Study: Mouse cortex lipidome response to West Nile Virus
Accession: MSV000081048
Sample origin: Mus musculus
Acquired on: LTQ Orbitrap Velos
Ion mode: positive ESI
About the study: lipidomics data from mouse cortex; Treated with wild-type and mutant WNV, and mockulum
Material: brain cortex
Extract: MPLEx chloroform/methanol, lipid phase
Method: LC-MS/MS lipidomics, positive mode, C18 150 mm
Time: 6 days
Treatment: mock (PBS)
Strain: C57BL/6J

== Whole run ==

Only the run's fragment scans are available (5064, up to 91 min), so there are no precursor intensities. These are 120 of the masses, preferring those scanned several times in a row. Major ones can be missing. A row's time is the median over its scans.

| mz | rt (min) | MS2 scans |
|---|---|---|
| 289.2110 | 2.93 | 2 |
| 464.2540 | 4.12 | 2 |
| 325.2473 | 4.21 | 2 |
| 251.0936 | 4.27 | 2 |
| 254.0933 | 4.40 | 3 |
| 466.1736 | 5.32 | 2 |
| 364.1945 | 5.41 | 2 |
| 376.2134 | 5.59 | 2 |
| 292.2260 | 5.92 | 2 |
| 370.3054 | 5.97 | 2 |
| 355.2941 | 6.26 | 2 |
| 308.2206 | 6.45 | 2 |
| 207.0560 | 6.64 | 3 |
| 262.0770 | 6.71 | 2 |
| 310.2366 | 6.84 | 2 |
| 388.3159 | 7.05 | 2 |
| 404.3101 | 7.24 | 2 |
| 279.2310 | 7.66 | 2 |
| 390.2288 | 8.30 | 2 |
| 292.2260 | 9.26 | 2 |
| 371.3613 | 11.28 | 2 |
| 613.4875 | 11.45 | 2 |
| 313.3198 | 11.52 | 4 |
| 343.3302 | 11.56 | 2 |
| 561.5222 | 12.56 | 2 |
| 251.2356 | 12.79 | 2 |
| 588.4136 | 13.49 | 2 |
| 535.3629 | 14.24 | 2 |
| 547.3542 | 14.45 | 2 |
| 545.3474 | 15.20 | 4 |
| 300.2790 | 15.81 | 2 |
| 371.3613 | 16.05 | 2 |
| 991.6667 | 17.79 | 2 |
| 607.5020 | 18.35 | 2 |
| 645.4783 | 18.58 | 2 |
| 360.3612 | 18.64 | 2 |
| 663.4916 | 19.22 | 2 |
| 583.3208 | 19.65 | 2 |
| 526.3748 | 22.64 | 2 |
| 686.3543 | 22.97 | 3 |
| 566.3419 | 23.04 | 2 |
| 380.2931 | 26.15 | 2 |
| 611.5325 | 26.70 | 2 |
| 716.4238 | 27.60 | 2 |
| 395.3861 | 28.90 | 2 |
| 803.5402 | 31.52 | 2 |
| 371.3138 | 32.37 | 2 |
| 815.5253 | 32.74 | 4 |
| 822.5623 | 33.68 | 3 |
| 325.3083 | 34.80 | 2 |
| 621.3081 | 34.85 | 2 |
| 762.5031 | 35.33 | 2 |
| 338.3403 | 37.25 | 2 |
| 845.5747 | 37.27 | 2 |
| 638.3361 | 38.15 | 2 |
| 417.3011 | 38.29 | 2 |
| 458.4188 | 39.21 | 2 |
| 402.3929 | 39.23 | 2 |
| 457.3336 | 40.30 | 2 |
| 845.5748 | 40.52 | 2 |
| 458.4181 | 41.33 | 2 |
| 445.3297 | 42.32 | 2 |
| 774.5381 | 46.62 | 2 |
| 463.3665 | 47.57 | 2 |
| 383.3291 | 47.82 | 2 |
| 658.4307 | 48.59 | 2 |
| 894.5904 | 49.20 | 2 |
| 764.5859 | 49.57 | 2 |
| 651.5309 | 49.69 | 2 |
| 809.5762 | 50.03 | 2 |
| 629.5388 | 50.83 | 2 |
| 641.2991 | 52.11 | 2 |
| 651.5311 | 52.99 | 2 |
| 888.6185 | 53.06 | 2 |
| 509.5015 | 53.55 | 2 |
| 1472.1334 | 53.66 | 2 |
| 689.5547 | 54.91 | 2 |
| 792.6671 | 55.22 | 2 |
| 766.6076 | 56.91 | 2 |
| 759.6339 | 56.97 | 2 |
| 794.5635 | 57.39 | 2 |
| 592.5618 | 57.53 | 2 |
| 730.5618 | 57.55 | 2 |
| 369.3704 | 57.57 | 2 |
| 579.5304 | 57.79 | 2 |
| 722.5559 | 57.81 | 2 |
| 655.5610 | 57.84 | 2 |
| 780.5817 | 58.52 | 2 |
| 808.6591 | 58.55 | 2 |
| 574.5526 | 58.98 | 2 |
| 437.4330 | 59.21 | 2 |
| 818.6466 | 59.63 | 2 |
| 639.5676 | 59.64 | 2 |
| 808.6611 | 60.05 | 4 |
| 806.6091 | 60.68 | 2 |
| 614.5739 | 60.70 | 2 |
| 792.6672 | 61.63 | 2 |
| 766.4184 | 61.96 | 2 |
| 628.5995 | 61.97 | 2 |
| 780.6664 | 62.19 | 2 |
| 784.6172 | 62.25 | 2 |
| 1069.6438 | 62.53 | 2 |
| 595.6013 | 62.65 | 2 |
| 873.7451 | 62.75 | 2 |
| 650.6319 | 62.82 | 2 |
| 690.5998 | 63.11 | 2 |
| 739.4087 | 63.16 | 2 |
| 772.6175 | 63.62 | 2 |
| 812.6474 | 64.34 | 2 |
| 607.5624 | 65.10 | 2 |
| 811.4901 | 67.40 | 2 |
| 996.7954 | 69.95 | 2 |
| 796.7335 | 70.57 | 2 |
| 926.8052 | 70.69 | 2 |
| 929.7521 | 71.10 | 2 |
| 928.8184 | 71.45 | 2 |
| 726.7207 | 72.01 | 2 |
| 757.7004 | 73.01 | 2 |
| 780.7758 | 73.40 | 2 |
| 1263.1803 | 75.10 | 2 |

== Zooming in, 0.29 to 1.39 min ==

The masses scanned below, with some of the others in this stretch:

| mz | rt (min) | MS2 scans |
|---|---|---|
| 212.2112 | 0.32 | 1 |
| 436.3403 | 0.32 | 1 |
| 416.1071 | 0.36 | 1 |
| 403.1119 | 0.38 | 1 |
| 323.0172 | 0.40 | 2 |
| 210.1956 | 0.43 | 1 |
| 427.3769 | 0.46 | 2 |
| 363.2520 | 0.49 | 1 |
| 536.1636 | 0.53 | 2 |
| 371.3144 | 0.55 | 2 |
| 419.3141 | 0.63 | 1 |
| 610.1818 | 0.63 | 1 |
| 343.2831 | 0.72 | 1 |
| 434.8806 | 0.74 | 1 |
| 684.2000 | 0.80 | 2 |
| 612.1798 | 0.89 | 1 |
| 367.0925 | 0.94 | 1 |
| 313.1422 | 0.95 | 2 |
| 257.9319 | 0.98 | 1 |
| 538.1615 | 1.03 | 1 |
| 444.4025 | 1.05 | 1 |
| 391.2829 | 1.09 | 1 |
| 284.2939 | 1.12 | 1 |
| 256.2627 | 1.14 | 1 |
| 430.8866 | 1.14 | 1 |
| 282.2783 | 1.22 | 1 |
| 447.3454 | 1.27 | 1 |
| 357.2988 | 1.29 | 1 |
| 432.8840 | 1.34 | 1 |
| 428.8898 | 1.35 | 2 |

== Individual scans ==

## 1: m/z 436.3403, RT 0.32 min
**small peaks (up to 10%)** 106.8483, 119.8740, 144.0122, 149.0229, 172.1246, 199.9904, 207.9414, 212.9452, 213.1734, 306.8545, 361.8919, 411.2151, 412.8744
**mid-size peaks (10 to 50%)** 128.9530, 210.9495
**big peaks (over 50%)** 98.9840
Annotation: Best ion formula, uncertain: C26H46NO4+. This scan alone may not settle the call. Much of the strong signal is not assigned to this ion.

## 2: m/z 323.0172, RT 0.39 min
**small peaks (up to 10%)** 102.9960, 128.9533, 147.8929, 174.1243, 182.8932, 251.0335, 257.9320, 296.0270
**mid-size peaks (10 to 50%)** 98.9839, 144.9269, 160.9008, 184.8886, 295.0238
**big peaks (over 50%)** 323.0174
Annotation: Likely inorganic or metal-containing ion. Estimated probability 0.80.

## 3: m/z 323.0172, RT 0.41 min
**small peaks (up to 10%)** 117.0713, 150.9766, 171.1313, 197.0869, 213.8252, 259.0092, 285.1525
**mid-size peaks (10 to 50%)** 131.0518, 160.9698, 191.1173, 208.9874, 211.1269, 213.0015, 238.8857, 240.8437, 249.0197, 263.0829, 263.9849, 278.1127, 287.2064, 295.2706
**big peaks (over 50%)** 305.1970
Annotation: Likely inorganic or metal-containing ion. This scan alone may not settle the call. Estimated probability 0.78.

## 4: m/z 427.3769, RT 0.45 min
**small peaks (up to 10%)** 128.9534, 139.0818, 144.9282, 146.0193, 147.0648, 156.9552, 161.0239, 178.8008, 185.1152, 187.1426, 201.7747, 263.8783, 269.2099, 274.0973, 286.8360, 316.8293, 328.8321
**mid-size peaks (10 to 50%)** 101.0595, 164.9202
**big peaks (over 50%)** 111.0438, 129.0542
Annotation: Formula candidates: C26H51O4+, score 0.55. Top candidate: [M+H]+ of C26H50O4. Under C26H51O4+: fragment formulas: 269.2099 C16H29O3+, 147.0648 C6H11O4+, 129.0542 C6H9O3+, 111.0438 C6H7O2+, 101.0595 C5H9O2+.

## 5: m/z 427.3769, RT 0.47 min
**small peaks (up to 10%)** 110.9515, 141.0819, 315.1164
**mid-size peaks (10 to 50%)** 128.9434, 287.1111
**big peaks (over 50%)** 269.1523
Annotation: Best ion formula, uncertain: C26H51O4+. This scan alone may not settle the call. Much of the strong signal is not assigned to this ion.

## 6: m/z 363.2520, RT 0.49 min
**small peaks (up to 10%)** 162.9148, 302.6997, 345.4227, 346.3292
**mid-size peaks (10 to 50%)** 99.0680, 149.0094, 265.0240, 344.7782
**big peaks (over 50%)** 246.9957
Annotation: Best ion formula, uncertain: C22H35O4+. This scan alone may not settle the call. Much of the strong signal is not assigned to this ion.

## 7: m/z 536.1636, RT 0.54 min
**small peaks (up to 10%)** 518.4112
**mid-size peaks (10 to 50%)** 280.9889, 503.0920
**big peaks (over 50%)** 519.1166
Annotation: Likely siloxane background ion. This scan alone may not settle the call. Estimated probability 0.93.

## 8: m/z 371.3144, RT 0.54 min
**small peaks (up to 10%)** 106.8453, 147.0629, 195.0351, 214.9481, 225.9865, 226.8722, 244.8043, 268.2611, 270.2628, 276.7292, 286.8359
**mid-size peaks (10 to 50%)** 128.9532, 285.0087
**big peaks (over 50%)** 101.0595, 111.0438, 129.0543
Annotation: Tentatively Di(2-ethylhexyl) adipate, CCCCC(CC)COC(=O)CCCCC(=O)OCC(CC)CCCC (C22H42O4, [M+H]+). Estimated probability 0.68. Class: Fatty Acyls. This scan alone may not settle the call.
Chance of each structure for C22H42O4 [M+H]+:
  Di(2-ethylhexyl) adipate, CCCCC(CC)COC(=O)CCCCC(=O)OCC(CC)CCCC 0.68
  Dioctyl adipate, CCCCCCCCOC(=O)CCCCC(=O)OCCCCCCCC 0.06
  something else 0.26
Assigned peaks:
  129.0543 C6H9O3+
  111.0438 C6H7O2+
  101.0595 C5H9O2+

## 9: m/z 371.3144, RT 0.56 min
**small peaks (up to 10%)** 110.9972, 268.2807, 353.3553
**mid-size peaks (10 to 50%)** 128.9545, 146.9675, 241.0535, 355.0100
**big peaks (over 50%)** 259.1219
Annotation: The ion is C22H43O4+. This scan alone may not settle the call. Much of the strong signal is not assigned to this ion.

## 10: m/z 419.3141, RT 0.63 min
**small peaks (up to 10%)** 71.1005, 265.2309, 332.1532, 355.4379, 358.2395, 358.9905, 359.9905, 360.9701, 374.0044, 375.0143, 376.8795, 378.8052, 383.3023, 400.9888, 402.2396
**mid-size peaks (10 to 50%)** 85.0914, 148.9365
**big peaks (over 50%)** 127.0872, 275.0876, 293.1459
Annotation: Best ion formula, uncertain: C26H43O4+. This scan alone may not settle the call. Much of the strong signal is not assigned to this ion.

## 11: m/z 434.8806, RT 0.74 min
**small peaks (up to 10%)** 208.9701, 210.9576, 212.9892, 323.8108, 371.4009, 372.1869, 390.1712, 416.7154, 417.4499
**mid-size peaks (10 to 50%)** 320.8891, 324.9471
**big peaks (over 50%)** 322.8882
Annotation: Likely inorganic or metal-containing ion. Estimated probability 0.80.

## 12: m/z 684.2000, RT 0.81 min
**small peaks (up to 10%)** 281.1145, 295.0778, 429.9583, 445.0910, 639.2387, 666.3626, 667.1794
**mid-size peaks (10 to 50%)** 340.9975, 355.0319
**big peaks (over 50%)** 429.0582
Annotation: Likely siloxane background ion. This scan alone may not settle the call. Estimated probability 0.93.

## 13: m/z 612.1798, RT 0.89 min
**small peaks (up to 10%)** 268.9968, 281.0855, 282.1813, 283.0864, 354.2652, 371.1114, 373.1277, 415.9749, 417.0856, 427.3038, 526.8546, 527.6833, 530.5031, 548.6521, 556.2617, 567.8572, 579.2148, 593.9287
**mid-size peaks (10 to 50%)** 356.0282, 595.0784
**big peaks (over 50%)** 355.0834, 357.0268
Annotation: Likely siloxane background ion. This scan alone may not settle the call. Estimated probability 0.93.

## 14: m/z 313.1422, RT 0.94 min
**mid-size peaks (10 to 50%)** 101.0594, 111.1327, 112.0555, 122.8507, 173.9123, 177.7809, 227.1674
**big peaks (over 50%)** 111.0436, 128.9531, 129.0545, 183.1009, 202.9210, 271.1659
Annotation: Best ion formula, uncertain: C19H21O4+. This scan alone may not settle the call.

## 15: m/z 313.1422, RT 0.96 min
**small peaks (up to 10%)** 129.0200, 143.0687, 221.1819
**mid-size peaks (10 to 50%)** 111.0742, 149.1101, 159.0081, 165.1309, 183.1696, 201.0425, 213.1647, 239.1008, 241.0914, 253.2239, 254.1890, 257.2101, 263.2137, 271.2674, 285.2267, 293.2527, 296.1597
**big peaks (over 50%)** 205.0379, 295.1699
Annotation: Best ion formula, uncertain: C19H21O4+. This scan alone may not settle the call. Much of the strong signal is not assigned to this ion.

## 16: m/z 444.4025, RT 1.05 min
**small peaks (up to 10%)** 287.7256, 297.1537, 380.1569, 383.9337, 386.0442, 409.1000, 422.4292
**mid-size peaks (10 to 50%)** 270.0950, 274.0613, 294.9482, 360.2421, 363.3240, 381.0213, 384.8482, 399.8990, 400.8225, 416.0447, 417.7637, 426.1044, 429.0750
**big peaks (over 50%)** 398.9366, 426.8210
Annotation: Best ion formula, uncertain: C26H54NO4+. Much of the strong signal is not assigned to this ion.

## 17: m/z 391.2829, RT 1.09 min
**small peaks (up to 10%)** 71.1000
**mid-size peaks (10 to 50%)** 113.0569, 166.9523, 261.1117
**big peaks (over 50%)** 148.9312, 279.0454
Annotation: Best ion formula, uncertain: C24H39O4+. This scan alone may not settle the call. Much of the strong signal is not assigned to this ion.

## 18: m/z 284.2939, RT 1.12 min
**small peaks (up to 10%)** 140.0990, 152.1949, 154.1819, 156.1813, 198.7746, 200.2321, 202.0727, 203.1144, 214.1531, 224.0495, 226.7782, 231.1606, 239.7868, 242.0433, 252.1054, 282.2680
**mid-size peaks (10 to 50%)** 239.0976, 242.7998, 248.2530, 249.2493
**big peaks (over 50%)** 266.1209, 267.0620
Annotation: Best ion formula, uncertain: C18H38NO+. Much of the strong signal is not assigned to this ion.

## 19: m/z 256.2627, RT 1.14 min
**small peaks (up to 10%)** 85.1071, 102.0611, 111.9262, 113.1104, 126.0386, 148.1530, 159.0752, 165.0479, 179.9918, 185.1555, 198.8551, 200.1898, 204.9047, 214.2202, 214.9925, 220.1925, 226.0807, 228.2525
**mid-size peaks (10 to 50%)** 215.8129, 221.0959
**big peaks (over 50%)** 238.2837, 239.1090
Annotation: Best ion formula, uncertain: C16H34NO+. This scan alone may not settle the call. Much of the strong signal is not assigned to this ion.

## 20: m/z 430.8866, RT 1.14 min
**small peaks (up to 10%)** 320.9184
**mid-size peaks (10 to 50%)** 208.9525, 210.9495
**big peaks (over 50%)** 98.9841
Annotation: Likely inorganic or metal-containing ion. Estimated probability 0.80.

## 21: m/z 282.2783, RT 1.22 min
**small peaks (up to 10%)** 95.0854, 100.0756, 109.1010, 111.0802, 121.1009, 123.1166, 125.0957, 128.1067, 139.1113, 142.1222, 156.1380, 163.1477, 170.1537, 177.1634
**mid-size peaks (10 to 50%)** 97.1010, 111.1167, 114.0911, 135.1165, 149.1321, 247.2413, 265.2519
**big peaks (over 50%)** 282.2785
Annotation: A weak lead: FA 18:1 amide, C18H35NO, [M+H]+. Estimated probability 0.53.
Assigned peaks:
  282.2785 C18H36NO+ precursor
  265.2519 C18H33O+ loss of NH3
  247.2413 C18H31+ loss of H2O + NH3
  170.1537 C10H20NO+
  156.1380 C9H18NO+
  149.1321 C11H17+
  142.1222 C8H16NO+
  139.1113 C9H15O+
  135.1165 C10H15+
  128.1067 C7H14NO+
  125.0957 C8H13O+
  123.1166 C9H15+
  121.1009 C9H13+
  114.0911 C6H12NO+
  111.1167 C8H15+
  111.0802 C7H11O+
  109.1010 C8H13+
  100.0756 C5H10NO+
  97.1010 C7H13+
  95.0854 C7H11+

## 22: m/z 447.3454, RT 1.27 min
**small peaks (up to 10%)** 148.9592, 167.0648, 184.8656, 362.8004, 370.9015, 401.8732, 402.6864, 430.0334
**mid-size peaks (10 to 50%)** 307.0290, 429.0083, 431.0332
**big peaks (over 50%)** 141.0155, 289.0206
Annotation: Best ion formula, uncertain: C28H47O4+. This scan alone may not settle the call. Much of the strong signal is not assigned to this ion.

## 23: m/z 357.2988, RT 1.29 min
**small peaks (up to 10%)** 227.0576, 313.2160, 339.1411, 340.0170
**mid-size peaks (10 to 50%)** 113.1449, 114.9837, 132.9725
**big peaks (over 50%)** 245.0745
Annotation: The ion is C21H41O4+. This scan alone may not settle the call. Much of the strong signal is not assigned to this ion.

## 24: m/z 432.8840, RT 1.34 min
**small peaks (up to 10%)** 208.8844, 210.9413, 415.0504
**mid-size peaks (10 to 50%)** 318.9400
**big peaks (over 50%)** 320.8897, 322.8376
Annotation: Likely inorganic or metal-containing ion. This scan alone may not settle the call. Estimated probability 0.77.

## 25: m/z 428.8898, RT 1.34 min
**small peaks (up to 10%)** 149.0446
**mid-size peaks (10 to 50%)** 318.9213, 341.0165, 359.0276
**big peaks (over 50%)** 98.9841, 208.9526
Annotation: The ion is C9H16Cl6O4P+.

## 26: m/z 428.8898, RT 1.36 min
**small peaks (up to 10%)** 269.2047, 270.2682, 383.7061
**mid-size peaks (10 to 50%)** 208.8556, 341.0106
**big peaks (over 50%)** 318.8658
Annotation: The ion is C9H16Cl6O4P+. This scan alone may not settle the call.

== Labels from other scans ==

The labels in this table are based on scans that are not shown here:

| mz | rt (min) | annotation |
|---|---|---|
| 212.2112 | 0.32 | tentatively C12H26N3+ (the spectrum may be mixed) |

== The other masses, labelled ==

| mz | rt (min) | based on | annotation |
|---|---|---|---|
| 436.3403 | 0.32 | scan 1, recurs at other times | tentatively C26H46NO4+ (the spectrum may be mixed) (perhaps background, or a peak's tail) |
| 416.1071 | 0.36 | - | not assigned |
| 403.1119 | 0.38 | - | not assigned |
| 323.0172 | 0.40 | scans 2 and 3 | probably an inorganic or metal-containing ion |
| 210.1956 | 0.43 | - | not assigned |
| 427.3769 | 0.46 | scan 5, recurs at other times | tentatively C26H51O4+ (the spectrum may be mixed) (perhaps background, or a peak's tail) |
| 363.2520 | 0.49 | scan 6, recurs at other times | tentatively C22H35O4+ (the spectrum may be mixed) (perhaps background, or a peak's tail) |
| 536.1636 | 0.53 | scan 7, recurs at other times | probably a siloxane background ion (perhaps background, or a peak's tail) |
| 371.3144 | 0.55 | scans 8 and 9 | tentatively Di(2-ethylhexyl) adipate, C22H42O4 [M+H]+, usually a lab contaminant |
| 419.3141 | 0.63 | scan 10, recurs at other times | tentatively C26H43O4+ (the spectrum may be mixed) (perhaps background, or a peak's tail) |
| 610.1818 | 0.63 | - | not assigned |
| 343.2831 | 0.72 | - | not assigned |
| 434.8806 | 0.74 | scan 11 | probably an inorganic or metal-containing ion |
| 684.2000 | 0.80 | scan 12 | probably a siloxane background ion |
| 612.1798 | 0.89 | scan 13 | probably a siloxane background ion |
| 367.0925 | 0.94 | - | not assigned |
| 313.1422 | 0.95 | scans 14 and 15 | tentatively C19H21O4+ |
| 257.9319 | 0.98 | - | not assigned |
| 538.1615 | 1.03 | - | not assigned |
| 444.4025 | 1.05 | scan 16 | tentatively C26H54NO4+ (the spectrum may be mixed) |
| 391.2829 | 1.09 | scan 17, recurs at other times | tentatively C24H39O4+ (the spectrum may be mixed) (perhaps background, or a peak's tail) |
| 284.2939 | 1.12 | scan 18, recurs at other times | tentatively C18H38NO+ (the spectrum may be mixed) (perhaps background, or a peak's tail) |
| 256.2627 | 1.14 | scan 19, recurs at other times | tentatively C16H34NO+ (the spectrum may be mixed) (perhaps background, or a peak's tail) |
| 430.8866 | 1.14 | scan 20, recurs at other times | probably an inorganic or metal-containing ion (perhaps background, or a peak's tail) |
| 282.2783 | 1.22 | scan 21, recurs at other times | tentatively FA 18:1 amide, C18H35NO [M+H]+, usually a lab contaminant (perhaps background, or a peak's tail) |
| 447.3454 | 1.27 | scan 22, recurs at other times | tentatively C28H47O4+ (the spectrum may be mixed) (perhaps background, or a peak's tail) |
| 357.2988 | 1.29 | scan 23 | probably C21H41O4+ (the spectrum may be mixed) |
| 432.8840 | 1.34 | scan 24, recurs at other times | probably an inorganic or metal-containing ion (perhaps background, or a peak's tail) |
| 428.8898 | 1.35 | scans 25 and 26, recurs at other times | probably C9H16Cl6O4P+ (perhaps background, or a peak's tail) |